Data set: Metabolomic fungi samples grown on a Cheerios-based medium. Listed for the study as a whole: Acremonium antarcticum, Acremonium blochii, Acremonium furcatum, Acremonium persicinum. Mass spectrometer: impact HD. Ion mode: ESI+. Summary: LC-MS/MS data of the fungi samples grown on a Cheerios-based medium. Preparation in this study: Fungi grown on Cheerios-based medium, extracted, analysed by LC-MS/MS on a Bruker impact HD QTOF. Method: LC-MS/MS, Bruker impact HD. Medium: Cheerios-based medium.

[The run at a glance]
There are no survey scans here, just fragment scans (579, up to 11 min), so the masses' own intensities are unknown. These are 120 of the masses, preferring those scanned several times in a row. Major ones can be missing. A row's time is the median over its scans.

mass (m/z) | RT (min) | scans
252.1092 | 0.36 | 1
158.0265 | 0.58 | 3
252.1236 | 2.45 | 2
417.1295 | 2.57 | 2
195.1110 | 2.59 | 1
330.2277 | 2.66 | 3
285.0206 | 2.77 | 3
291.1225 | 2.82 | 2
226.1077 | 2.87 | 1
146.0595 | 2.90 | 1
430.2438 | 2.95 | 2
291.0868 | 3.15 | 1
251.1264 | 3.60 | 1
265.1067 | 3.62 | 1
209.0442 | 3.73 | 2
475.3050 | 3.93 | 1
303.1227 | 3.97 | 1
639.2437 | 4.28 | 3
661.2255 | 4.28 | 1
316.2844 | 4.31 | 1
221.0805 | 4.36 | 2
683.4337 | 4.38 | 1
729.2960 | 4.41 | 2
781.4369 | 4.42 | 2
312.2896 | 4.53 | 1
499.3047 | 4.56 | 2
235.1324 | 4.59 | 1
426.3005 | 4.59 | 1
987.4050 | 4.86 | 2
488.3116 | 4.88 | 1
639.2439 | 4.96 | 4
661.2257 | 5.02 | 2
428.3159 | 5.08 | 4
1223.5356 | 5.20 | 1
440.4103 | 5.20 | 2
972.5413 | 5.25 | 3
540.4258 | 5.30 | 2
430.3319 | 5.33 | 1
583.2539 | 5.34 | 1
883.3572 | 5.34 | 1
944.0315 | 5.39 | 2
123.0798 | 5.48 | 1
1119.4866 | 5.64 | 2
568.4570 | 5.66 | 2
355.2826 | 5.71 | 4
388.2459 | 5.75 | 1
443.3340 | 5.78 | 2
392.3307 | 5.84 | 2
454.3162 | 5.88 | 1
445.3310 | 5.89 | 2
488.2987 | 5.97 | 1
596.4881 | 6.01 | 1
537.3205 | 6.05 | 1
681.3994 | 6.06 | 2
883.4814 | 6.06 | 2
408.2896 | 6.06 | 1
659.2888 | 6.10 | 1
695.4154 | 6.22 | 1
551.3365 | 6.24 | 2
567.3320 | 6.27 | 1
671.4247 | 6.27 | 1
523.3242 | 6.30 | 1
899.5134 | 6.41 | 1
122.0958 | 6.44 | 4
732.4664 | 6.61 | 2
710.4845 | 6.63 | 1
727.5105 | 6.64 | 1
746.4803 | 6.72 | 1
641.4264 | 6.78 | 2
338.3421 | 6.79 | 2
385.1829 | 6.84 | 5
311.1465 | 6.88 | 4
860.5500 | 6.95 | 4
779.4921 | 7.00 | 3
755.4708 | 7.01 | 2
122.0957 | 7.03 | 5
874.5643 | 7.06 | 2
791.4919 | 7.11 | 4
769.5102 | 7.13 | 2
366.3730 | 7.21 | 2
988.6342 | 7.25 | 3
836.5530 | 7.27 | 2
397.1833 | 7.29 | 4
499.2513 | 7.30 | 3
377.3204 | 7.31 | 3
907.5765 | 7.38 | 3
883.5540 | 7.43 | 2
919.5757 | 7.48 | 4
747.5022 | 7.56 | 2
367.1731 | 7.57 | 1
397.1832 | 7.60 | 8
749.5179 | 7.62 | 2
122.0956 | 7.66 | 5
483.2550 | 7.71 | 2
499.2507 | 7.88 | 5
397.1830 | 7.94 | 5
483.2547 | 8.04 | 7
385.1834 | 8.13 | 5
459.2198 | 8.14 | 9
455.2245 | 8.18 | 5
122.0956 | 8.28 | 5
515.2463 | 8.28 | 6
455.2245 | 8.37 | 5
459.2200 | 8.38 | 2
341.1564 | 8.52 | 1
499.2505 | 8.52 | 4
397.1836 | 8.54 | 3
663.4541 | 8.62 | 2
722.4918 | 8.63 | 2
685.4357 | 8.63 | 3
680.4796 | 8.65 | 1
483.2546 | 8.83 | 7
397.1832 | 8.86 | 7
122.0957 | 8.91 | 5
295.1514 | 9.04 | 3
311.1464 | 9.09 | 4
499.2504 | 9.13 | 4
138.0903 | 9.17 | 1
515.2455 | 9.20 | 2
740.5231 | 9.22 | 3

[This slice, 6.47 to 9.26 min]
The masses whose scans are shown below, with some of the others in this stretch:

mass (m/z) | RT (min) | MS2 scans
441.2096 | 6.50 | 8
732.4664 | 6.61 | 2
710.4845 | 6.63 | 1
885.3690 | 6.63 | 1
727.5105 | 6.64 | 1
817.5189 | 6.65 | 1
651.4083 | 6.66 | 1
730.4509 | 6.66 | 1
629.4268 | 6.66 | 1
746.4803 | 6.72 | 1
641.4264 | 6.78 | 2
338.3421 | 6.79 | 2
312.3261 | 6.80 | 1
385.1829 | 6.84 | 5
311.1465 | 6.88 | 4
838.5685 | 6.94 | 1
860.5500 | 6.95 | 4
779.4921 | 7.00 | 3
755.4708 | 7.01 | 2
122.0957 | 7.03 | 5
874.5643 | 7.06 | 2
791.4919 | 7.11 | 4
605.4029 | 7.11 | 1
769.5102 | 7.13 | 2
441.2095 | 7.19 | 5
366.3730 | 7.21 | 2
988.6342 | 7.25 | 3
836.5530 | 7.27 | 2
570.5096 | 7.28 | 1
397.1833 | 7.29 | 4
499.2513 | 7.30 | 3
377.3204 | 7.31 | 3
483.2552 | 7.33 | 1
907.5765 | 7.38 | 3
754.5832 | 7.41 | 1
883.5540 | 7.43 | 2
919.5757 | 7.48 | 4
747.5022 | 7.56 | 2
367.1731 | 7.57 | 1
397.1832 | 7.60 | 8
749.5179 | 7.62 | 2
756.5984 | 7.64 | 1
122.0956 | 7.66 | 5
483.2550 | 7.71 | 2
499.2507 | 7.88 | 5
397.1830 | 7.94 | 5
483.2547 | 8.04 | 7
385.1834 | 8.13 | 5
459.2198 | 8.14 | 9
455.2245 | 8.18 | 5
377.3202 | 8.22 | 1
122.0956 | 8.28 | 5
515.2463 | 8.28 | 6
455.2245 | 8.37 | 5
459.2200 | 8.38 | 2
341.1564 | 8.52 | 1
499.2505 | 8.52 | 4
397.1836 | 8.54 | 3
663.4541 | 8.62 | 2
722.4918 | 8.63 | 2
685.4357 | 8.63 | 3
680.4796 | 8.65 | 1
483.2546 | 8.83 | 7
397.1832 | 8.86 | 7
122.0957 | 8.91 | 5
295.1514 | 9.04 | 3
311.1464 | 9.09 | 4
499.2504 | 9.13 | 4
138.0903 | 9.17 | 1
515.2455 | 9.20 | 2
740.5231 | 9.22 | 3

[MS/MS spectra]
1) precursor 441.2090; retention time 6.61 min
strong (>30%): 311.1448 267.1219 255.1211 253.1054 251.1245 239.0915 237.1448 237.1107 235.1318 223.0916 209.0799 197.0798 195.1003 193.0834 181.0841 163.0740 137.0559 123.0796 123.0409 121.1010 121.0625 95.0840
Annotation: C20H34NaO9+; most likely C20H34O9 as [M+Na]+. No structure assigned. This scan alone may not settle the call.
Peak assignments: m/z 311.1448 C14H24NaO6+; m/z 267.1219 C14H19O5+; m/z 251.1245 C12H20NaO4+; m/z 239.0915 C12H15O5+; m/z 237.1448 C12H22NaO3+; m/z 235.1318 C14H19O3+; m/z 223.0916 C10H16NaO4+; m/z 209.0799 C11H13O4+; m/z 197.0798 C10H13O4+; m/z 195.1003 C11H15O3+; m/z 193.0834 C9H14NaO3+; m/z 163.0740 C10H11O2+; m/z 121.1010 C9H13+; m/z 121.0625 C6H10NaO+

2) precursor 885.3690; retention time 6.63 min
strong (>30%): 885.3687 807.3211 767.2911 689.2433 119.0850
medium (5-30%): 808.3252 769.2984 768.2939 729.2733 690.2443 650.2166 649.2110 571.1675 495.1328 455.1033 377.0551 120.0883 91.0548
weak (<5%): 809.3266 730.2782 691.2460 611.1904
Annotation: [M+H]+ of C53H58O8P2; best candidate, uncertain: CC(C)(c1ccccc1)c1ccc(OP2(=O)OCC3(CO2)COP(=O)(Oc2ccc(C(C)(C)c4ccccc4)cc2C(C)(C)c2ccccc2)OC3)c(C(C)(C)c2ccccc2)c1.
Peak assignments: m/z 885.3687 C53H59O8P2+ (precursor); m/z 807.3211 C47H53O8P2+ (C6H6 lost); m/z 729.2733 C41H47O8P2+; m/z 571.1675 C36H28O5P+; m/z 119.0850 C9H11+; m/z 91.0548 C7H7+
Chance of each structure for C53H58O8P2 [M+H]+: 0.55 CC(C)(c1ccccc1)c1ccc(OP2(=O)OCC3(CO2)COP(=O)(Oc2ccc(C(C)(C)c4ccccc4)cc2C(C)(C)c2ccccc2)OC3)c(C(C)(C)c2ccccc2)c1; 0.45 something else

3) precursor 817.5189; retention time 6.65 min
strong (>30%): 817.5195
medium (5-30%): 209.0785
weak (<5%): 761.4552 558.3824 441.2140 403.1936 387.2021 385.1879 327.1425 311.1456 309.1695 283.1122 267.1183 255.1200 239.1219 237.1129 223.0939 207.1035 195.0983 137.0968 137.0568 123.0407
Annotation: Losses from the precursor: C4H8 to 761.4552. By mass alone: 137.0968 C9H13O+.

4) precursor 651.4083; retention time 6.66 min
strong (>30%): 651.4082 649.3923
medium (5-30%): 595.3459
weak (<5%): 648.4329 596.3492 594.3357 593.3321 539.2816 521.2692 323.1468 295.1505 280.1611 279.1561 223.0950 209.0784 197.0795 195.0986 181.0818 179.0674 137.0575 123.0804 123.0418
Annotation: Losses from the precursor: C4H8 to 595.3459. Formula candidates: C34H60NaO10+ 0.13.

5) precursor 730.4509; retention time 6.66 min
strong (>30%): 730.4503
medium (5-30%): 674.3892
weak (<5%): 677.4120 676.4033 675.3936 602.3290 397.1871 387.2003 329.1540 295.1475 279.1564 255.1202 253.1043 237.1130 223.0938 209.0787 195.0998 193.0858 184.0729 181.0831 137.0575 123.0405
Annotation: Losses from the precursor: C4H8 to 674.3892. Formula candidates: C39H65NNaO10+ 0.10.

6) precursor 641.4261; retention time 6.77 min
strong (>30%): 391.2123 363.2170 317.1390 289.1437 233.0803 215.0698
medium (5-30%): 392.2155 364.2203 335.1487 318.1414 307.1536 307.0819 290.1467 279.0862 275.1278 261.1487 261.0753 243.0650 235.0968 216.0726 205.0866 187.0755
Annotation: Ion formula probably C35H61O10+. Another ion of the same compound would help confirm this.
Peak assignments: m/z 363.2170 C21H31O5+; m/z 335.1487 C18H23O6+; m/z 317.1390 C18H21O5+; m/z 307.1536 C17H23O5+; m/z 307.0819 C15H15O7+; m/z 289.1437 C17H21O4+; m/z 279.0862 C14H15O6+; m/z 275.1278 C16H19O4+; m/z 261.1487 C16H21O3+; m/z 261.0753 C14H13O5+; m/z 243.0650 C14H11O4+; m/z 235.0968 C13H15O4+; m/z 233.0803 C13H13O4+; m/z 215.0698 C13H11O3+; m/z 205.0866 C12H13O3+; m/z 187.0755 C12H11O2+

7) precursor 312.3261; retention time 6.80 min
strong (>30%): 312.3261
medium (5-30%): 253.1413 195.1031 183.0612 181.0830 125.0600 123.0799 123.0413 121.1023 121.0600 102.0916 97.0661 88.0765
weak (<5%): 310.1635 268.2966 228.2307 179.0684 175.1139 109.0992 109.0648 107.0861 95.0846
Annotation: By mass alone: 107.0861 C8H11+, 88.0765 C4H10NO+.

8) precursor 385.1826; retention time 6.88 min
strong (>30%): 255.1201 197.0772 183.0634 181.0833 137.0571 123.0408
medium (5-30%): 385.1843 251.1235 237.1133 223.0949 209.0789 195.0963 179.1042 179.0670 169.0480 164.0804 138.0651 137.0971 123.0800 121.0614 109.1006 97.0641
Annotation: Ion formula probably C17H30NaO8+.
Peak assignments: m/z 385.1843 C17H30NaO8+ (precursor); m/z 251.1235 C12H20NaO4+; m/z 223.0949 C10H16NaO4+; m/z 197.0772 C8H14NaO4+; m/z 181.0833 C8H14NaO3+; m/z 179.1042 C9H16NaO2+; m/z 179.0670 C8H12NaO3+; m/z 169.0480 C8H9O4+; m/z 121.0614 C6H10NaO+; m/z 109.1006 C8H13+; m/z 97.0641 C6H9O+

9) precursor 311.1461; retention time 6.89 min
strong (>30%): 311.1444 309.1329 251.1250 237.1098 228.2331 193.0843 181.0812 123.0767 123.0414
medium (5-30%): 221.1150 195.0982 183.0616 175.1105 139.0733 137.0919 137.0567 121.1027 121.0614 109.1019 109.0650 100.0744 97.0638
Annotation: Ion formula probably C14H24NaO6+.
Peak assignments: m/z 311.1444 C14H24NaO6+ (precursor); m/z 251.1250 C12H20NaO4+ (C2H4O2 lost); m/z 195.0982 C9H16NaO3+; m/z 183.0616 C7H12NaO4+; m/z 175.1105 C12H15O+; m/z 139.0733 C6H12NaO2+; m/z 137.0919 C7H14NaO+; m/z 121.0614 C6H10NaO+; m/z 109.1019 C8H13+; m/z 109.0650 C7H9O+; m/z 97.0638 C6H9O+

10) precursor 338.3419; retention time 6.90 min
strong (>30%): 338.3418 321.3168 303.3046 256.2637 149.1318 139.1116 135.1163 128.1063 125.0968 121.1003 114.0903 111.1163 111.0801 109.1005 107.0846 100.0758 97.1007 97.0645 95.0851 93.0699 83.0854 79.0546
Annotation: C22H44NO+; most likely C22H43NO as [M+H]+. No structure assigned.
Peak assignments: m/z 338.3418 C22H44NO+ (precursor); m/z 303.3046 C22H39+ (H2O + NH3 lost); m/z 256.2637 C16H34NO+ (C6H10 lost); m/z 149.1318 C11H17+; m/z 139.1116 C9H15O+; m/z 135.1163 C10H15+; m/z 128.1063 C7H14NO+; m/z 125.0968 C8H13O+; m/z 121.1003 C9H13+; m/z 114.0903 C6H12NO+; m/z 111.1163 C8H15+; m/z 111.0801 C7H11O+; m/z 109.1005 C8H13+; m/z 107.0846 C8H11+; m/z 100.0758 C5H10NO+; m/z 97.1007 C7H13+; m/z 97.0645 C6H9O+; m/z 95.0851 C7H11+; m/z 93.0699 C7H9+; m/z 83.0854 C6H11+; m/z 79.0546 C6H7+

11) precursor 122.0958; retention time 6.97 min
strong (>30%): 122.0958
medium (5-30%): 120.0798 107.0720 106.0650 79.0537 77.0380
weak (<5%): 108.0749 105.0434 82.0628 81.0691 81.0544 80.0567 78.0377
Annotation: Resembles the [M+H]+ spectrum of 3,5-Dimethylpyridine (Cc1cncc(C)c1, m/z 108.0808); the precursor differs by +CH2. Ion C8H12N+, neutral C8H11N. Most simply one more CH2 (methylated form or homolog), position undetermined. The formula is firmer than the structure.
Peak assignments: m/z 122.0958 C8H12N+ (precursor); m/z 106.0650 C7H8N+ (CH4 lost); m/z 81.0691 C6H9+ (C2H3N lost); m/z 79.0537 C6H7+ (C2H5N lost); m/z 77.0380 C6H5+ (C2H7N lost)

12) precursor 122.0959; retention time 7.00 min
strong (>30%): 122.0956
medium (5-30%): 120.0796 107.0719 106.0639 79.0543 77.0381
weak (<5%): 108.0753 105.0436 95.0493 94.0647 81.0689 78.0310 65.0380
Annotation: Composition C8H12N+; not identified further.
Peak assignments: m/z 122.0956 C8H12N+ (precursor); m/z 106.0639 C7H8N+ (CH4 lost); m/z 94.0647 C6H8N+ (C2H4 lost); m/z 81.0689 C6H9+ (C2H3N lost); m/z 79.0543 C6H7+ (C2H5N lost); m/z 77.0381 C6H5+ (C2H7N lost); m/z 65.0380 C5H5+ (C3H7N lost)

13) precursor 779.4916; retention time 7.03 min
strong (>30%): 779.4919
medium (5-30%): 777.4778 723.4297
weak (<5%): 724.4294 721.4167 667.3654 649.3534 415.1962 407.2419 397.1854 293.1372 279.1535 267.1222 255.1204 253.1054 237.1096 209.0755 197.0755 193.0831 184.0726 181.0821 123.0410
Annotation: Ion formula probably C42H77KO8P+. Another ion of the same compound would help confirm this.

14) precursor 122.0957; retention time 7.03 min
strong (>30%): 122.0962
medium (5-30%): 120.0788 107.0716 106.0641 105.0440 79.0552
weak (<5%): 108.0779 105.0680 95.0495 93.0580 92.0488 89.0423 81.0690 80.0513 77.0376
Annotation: Composition C8H12N+; not identified further.
Peak assignments: m/z 122.0962 C8H12N+ (precursor); m/z 106.0641 C7H8N+ (CH4 lost); m/z 92.0488 C6H6N+ (C2H6 lost); m/z 81.0690 C6H9+ (C2H3N lost); m/z 79.0552 C6H7+ (C2H5N lost); m/z 77.0376 C6H5+ (C2H7N lost)

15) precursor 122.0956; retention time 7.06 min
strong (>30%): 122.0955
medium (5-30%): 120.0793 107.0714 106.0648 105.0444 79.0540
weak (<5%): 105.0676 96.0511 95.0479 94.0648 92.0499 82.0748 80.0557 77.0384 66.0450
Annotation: Composition C8H12N+; not identified further.
Peak assignments: m/z 122.0955 C8H12N+ (precursor); m/z 106.0648 C7H8N+ (CH4 lost); m/z 94.0648 C6H8N+ (C2H4 lost); m/z 92.0499 C6H6N+ (C2H6 lost); m/z 79.0540 C6H7+ (C2H5N lost); m/z 77.0384 C6H5+ (C2H7N lost)

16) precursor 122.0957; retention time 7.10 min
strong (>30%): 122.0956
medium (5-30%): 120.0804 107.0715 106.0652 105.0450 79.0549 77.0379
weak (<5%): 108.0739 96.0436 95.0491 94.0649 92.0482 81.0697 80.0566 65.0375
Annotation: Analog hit: 3,5-Dimethylpyridine | Cc1cncc(C)c1 | [M+H]+ | delta +14.0157 | +CH2. That gives C8H11N ([M+H]+). Most simply one more CH2 (methylated form or homolog), position undetermined. The scaffold is a hypothesis.
Peak assignments: m/z 122.0956 C8H12N+ (precursor); m/z 106.0652 C7H8N+ (CH4 lost); m/z 94.0649 C6H8N+ (C2H4 lost); m/z 92.0482 C6H6N+ (C2H6 lost); m/z 81.0697 C6H9+ (C2H3N lost); m/z 79.0549 C6H7+ (C2H5N lost); m/z 77.0379 C6H5+ (C2H7N lost); m/z 65.0375 C5H5+ (C3H7N lost)

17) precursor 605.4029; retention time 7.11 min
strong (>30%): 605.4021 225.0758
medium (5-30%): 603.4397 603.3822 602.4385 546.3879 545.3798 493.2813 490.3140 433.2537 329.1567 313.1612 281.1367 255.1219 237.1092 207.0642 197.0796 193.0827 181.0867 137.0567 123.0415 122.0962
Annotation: Losses from the precursor: C2H4O2 to 545.3798. By mass alone: 122.0962 C8H12N+.

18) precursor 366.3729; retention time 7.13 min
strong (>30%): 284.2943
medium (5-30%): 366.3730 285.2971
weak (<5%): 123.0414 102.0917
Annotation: Likely N-cyclohexyloctadecanamide, CCCCCCCCCCCCCCCCCC(=O)NC1CCCCC1 or a close isomer (C24H47NO, [M+H]+). Class: Fatty Acyls.
Peak assignments: m/z 366.3730 C24H48NO+ (precursor); m/z 284.2943 C18H38NO+ (C6H10 lost)

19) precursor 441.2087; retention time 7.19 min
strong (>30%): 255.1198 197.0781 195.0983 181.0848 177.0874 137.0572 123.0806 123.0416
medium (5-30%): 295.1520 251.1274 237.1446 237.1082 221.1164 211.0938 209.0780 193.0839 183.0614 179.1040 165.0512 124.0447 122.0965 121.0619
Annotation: C20H34NaO9+; most likely C20H34O9 as [M+Na]+. No structure assigned. This scan alone may not settle the call.
Peak assignments: m/z 251.1274 C14H19O4+; m/z 237.1446 C12H22NaO3+; m/z 237.1082 C11H18NaO4+; m/z 221.1164 C13H17O3+; m/z 209.0780 C9H14NaO4+; m/z 197.0781 C8H14NaO4+; m/z 195.0983 C9H16NaO3+; m/z 183.0614 C7H12NaO4+; m/z 181.0848 C10H13O3+; m/z 179.1040 C9H16NaO2+; m/z 177.0874 C9H14NaO2+; m/z 165.0512 C7H10NaO3+; m/z 121.0619 C6H10NaO+

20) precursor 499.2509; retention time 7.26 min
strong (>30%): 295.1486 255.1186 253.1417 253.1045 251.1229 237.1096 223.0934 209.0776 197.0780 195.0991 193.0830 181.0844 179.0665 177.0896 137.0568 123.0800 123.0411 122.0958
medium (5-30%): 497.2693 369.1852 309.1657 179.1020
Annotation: By mass alone: 122.0958 C8H12N+.

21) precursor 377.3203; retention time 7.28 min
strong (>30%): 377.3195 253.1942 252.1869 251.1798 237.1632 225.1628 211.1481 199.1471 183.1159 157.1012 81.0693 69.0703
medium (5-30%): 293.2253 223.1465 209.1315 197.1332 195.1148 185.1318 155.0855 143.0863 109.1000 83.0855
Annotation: Ion formula probably C28H41+.
Peak assignments: m/z 377.3195 C28H41+ (precursor); m/z 293.2253 C22H29+ (C6H12 lost); m/z 253.1942 C19H25+; m/z 251.1798 C19H23+; m/z 237.1632 C18H21+; m/z 225.1628 C17H21+; m/z 223.1465 C17H19+; m/z 211.1481 C16H19+; m/z 209.1315 C16H17+; m/z 199.1471 C15H19+; m/z 197.1332 C15H17+; m/z 195.1148 C15H15+; m/z 185.1318 C14H17+; m/z 183.1159 C14H15+; m/z 157.1012 C12H13+; m/z 155.0855 C12H11+; m/z 143.0863 C11H11+; m/z 109.1000 C8H13+; m/z 83.0855 C6H11+; m/z 81.0693 C6H9+; m/z 69.0703 C5H9+
Chance of each structure: 0.08 CC(C)C(C)C=CC(C)C1CC=C2C3=C(CCC21C)C1(C)CCC(O)CC1=CC3 as [M+H-H2O]+; 0.07 CC(C)C(C)C=CC(C)C1CCC2C3=CC=C4C=CCCC4(C)C3=CCC21C as [M+H]+; 0.85 something else

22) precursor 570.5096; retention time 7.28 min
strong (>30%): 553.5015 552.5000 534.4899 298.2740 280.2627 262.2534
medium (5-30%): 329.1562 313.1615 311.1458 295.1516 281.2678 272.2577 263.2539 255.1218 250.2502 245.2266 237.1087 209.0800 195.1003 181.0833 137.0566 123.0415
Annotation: C34H68NO5+; most likely C34H67NO5 as [M+H]+. No structure assigned.
Peak assignments: m/z 552.5000 C34H66NO4+ (H2O lost); m/z 534.4899 C34H64NO3+ (2 H2O lost); m/z 298.2740 C18H36NO2+; m/z 280.2627 C18H34NO+; m/z 272.2577 C16H34NO2+; m/z 262.2534 C18H32N+; m/z 250.2502 C17H32N+; m/z 245.2266 C18H29+; m/z 195.1003 C11H15O3+

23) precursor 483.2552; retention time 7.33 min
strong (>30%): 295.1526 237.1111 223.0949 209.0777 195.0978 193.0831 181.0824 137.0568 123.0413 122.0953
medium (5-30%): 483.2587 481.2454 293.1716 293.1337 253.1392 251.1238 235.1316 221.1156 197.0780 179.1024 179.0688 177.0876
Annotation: Ion formula probably C23H40NaO9+. This scan alone may not settle the call.
Peak assignments: m/z 483.2587 C23H40NaO9+ (precursor); m/z 293.1337 C14H22NaO5+; m/z 253.1392 C12H22NaO4+; m/z 251.1238 C12H20NaO4+; m/z 237.1111 C13H17O4+; m/z 235.1316 C14H19O3+; m/z 209.0777 C9H14NaO4+; m/z 197.0780 C8H14NaO4+; m/z 195.0978 C9H16NaO3+; m/z 193.0831 C9H14NaO3+; m/z 181.0824 C8H14NaO3+; m/z 179.1024 C9H16NaO2+; m/z 179.0688 C10H11O3+; m/z 177.0876 C9H14NaO2+

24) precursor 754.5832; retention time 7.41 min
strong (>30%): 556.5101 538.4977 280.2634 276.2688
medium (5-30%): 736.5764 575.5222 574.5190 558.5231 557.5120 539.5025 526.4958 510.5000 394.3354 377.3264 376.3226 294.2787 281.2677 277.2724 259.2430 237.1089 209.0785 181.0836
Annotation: C43H80NO9+; most likely C43H79NO9 as [M+H]+. No structure assigned.
Peak assignments: m/z 574.5190 C37H68NO3+; m/z 558.5231 C37H68NO2+; m/z 556.5101 C37H66NO2+; m/z 526.4958 C36H64NO+; m/z 510.5000 C36H64N+; m/z 376.3226 C24H42NO2+; m/z 294.2787 C19H36NO+; m/z 280.2634 C18H34NO+; m/z 276.2688 C19H34N+; m/z 259.2430 C19H31+; m/z 209.0785 C11H13O4+

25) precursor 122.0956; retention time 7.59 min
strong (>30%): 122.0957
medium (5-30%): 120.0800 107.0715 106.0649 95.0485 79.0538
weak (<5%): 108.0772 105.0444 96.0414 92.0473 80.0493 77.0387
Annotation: Composition C8H12N+; not identified further.
Peak assignments: m/z 122.0957 C8H12N+ (precursor); m/z 106.0649 C7H8N+ (CH4 lost); m/z 80.0493 C5H6N+ (C3H6 lost); m/z 79.0538 C6H7+ (C2H5N lost); m/z 77.0387 C6H5+ (C2H7N lost)

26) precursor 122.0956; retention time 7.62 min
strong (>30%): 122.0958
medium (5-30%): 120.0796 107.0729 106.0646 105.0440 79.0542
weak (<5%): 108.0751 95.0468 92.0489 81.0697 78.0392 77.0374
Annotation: Composition C8H12N+; not identified further.
Peak assignments: m/z 122.0958 C8H12N+ (precursor); m/z 106.0646 C7H8N+ (CH4 lost); m/z 92.0489 C6H6N+ (C2H6 lost); m/z 81.0697 C6H9+ (C2H3N lost); m/z 79.0542 C6H7+ (C2H5N lost); m/z 77.0374 C6H5+ (C2H7N lost)

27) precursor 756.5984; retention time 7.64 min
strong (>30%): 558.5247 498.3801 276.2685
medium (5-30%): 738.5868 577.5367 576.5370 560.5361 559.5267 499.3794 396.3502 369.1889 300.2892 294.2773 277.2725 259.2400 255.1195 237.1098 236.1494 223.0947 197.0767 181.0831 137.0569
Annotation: C43H82NO9+; most likely C43H81NO9 as [M+H]+. No structure assigned.
Peak assignments: m/z 738.5868 C43H80NO8+ (H2O lost); m/z 577.5367 C41H69O+; m/z 576.5370 C37H70NO3+; m/z 560.5361 C37H70NO2+; m/z 558.5247 C37H68NO2+; m/z 498.3801 C28H52NO6+; m/z 369.1889 C19H29O7+; m/z 300.2892 C18H38NO2+; m/z 294.2773 C19H36NO+; m/z 276.2685 C19H34N+; m/z 259.2400 C19H31+; m/z 237.1098 C13H17O4+; m/z 236.1494 C10H22NO5+; m/z 223.0947 C12H15O4+

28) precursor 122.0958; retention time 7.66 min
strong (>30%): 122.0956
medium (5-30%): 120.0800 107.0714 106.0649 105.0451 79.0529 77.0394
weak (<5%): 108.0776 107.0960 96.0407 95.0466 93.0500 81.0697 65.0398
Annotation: Composition C8H12N+; not identified further.
Peak assignments: m/z 122.0956 C8H12N+ (precursor); m/z 106.0649 C7H8N+ (CH4 lost); m/z 81.0697 C6H9+ (C2H3N lost); m/z 79.0529 C6H7+ (C2H5N lost); m/z 77.0394 C6H5+ (C2H7N lost)

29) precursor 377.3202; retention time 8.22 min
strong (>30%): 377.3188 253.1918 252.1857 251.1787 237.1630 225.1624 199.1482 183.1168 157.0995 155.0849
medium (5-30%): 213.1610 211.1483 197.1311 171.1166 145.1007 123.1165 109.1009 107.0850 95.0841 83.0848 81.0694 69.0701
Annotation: Ion formula probably C28H41+.
Peak assignments: m/z 377.3188 C28H41+ (precursor); m/z 251.1787 C19H23+; m/z 237.1630 C18H21+; m/z 225.1624 C17H21+; m/z 211.1483 C16H19+; m/z 199.1482 C15H19+; m/z 197.1311 C15H17+; m/z 183.1168 C14H15+; m/z 171.1166 C13H15+; m/z 157.0995 C12H13+; m/z 155.0849 C12H11+; m/z 145.1007 C11H13+; m/z 123.1165 C9H15+; m/z 109.1009 C8H13+; m/z 107.0850 C8H11+; m/z 95.0841 C7H11+; m/z 83.0848 C6H11+; m/z 81.0694 C6H9+; m/z 69.0701 C5H9+
Chance of each structure: 0.08 CC(C)C(C)C=CC(C)C1CC=C2C3=C(CCC21C)C1(C)CCC(O)CC1=CC3 as [M+H-H2O]+; 0.07 CC(C)C(C)C=CC(C)C1CCC2C3=CC=C4C=CCCC4(C)C3=CCC21C as [M+H]+; 0.85 something else

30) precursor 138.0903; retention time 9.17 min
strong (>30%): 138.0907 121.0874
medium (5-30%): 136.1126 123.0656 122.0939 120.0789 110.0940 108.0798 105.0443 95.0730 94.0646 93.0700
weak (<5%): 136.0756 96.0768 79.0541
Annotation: C8H12NO+; most likely C8H11NO as [M+H]+. No structure assigned.
Peak assignments: m/z 138.0907 C8H12NO+ (precursor); m/z 108.0798 C7H10N+ (CH2O lost); m/z 94.0646 C6H8N+ (C2H4O lost); m/z 93.0700 C7H9+ (CH3NO lost); m/z 79.0541 C6H7+ (C2H5NO lost)

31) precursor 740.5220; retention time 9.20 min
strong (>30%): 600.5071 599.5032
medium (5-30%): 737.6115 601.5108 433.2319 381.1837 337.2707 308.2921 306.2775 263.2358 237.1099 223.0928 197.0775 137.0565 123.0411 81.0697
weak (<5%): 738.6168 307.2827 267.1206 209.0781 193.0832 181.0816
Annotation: Level 3: PE 36:4 | C41H74NO8P | [M+H]+. Only the total of carbons and double bonds is known.
Peak assignments: m/z 599.5032 C39H67O4+; m/z 433.2319 C21H38O7P+; m/z 337.2707 C21H37O3+; m/z 308.2921 C20H38NO+; m/z 306.2775 C20H36NO+; m/z 267.1206 C14H19O5+; m/z 263.2358 C18H31O+; m/z 237.1099 C13H17O4+; m/z 81.0697 C6H9+

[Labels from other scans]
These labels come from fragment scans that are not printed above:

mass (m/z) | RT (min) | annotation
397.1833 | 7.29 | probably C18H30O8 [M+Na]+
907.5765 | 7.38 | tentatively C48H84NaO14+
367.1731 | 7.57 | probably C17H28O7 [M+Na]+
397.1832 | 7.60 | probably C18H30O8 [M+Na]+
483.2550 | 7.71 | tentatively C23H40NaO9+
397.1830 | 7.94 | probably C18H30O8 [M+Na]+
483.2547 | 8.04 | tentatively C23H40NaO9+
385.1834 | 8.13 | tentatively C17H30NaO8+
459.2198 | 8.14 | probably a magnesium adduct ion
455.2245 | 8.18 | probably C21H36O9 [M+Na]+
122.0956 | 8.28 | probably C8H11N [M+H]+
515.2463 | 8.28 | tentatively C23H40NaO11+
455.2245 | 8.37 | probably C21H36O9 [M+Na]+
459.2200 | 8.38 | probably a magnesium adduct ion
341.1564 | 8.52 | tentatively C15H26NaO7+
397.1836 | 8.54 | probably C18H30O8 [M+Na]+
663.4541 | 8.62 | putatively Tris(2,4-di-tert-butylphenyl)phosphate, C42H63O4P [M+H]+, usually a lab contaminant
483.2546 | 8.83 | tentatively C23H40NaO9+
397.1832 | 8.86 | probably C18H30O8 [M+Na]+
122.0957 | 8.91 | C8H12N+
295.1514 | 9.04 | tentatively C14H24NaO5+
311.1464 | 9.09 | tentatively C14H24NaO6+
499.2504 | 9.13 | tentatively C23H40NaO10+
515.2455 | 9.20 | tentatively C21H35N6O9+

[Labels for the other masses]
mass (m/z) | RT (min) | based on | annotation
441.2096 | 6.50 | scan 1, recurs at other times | probably C20H34O9 [M+Na]+ (perhaps background, or a peak's tail)
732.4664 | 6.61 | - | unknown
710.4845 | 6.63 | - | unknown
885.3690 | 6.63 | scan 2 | tentatively CC(C)(c1ccccc1)c1ccc(OP2(=O)OCC3(CO2)COP(=O)(Oc2ccc(C(C)(C)c4ccccc4)cc2C(C)(C)c2ccccc2)OC3)c(C(C)(C)c2ccccc2)c1, C53H58O8P2 [M+H]+, usually a lab contaminant
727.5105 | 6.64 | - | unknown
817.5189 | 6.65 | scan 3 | unknown
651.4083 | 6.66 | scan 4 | unknown
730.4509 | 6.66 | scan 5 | unknown
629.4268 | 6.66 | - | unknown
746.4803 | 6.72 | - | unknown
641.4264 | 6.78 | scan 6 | tentatively C35H61O10+
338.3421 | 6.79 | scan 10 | probably C22H43NO [M+H]+
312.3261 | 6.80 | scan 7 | unknown
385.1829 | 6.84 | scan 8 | tentatively C17H30NaO8+
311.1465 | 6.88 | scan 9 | tentatively C14H24NaO6+
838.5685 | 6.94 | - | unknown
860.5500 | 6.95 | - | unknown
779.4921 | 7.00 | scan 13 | tentatively C42H77KO8P+
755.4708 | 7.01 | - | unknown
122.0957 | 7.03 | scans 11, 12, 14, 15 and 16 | probably C8H11N [M+H]+
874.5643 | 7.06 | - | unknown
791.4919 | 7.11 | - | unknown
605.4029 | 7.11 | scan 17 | unknown
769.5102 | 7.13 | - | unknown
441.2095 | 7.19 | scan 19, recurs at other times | probably C20H34O9 [M+Na]+ (perhaps background, or a peak's tail)
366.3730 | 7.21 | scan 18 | likely N-cyclohexyloctadecanamide or an isomer, C24H47NO [M+H]+, usually a lab contaminant
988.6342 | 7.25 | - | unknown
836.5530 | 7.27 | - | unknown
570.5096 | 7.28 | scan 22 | probably C34H67NO5 [M+H]+
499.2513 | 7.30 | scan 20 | unknown
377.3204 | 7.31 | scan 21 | tentatively C28H41+
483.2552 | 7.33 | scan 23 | tentatively C23H40NaO9+
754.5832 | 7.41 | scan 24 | probably C43H79NO9 [M+H]+
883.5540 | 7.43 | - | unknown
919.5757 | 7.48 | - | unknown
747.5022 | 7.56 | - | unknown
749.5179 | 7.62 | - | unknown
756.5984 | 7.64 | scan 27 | probably C43H81NO9 [M+H]+
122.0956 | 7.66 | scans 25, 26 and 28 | C8H12N+
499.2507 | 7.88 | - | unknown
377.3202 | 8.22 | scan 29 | tentatively C28H41+
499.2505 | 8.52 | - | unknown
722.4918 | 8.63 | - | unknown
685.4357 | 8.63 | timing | probably [M+Na]+ of the molecule that gives 663.4541 (putatively Tris(2,4-di-tert-butylphenyl)phosphate), usually a lab contaminant
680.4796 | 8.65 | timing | probably [M+NH4]+ of the molecule that gives 663.4541 (putatively Tris(2,4-di-tert-butylphenyl)phosphate), usually a lab contaminant
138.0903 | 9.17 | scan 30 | probably C8H11NO [M+H]+
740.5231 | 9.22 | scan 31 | PE 36:4, C41H74NO8P [M+H]+

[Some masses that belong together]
- At 8.62 min, 3 masses probably come from one molecule, putatively Tris(2,4-di-tert-butylphenyl)phosphate (C42H63O4P), usually a lab contaminant: 663.4541 [M+H]+, 685.4357 [M+Na]+ and 680.4796 [M+NH4]+.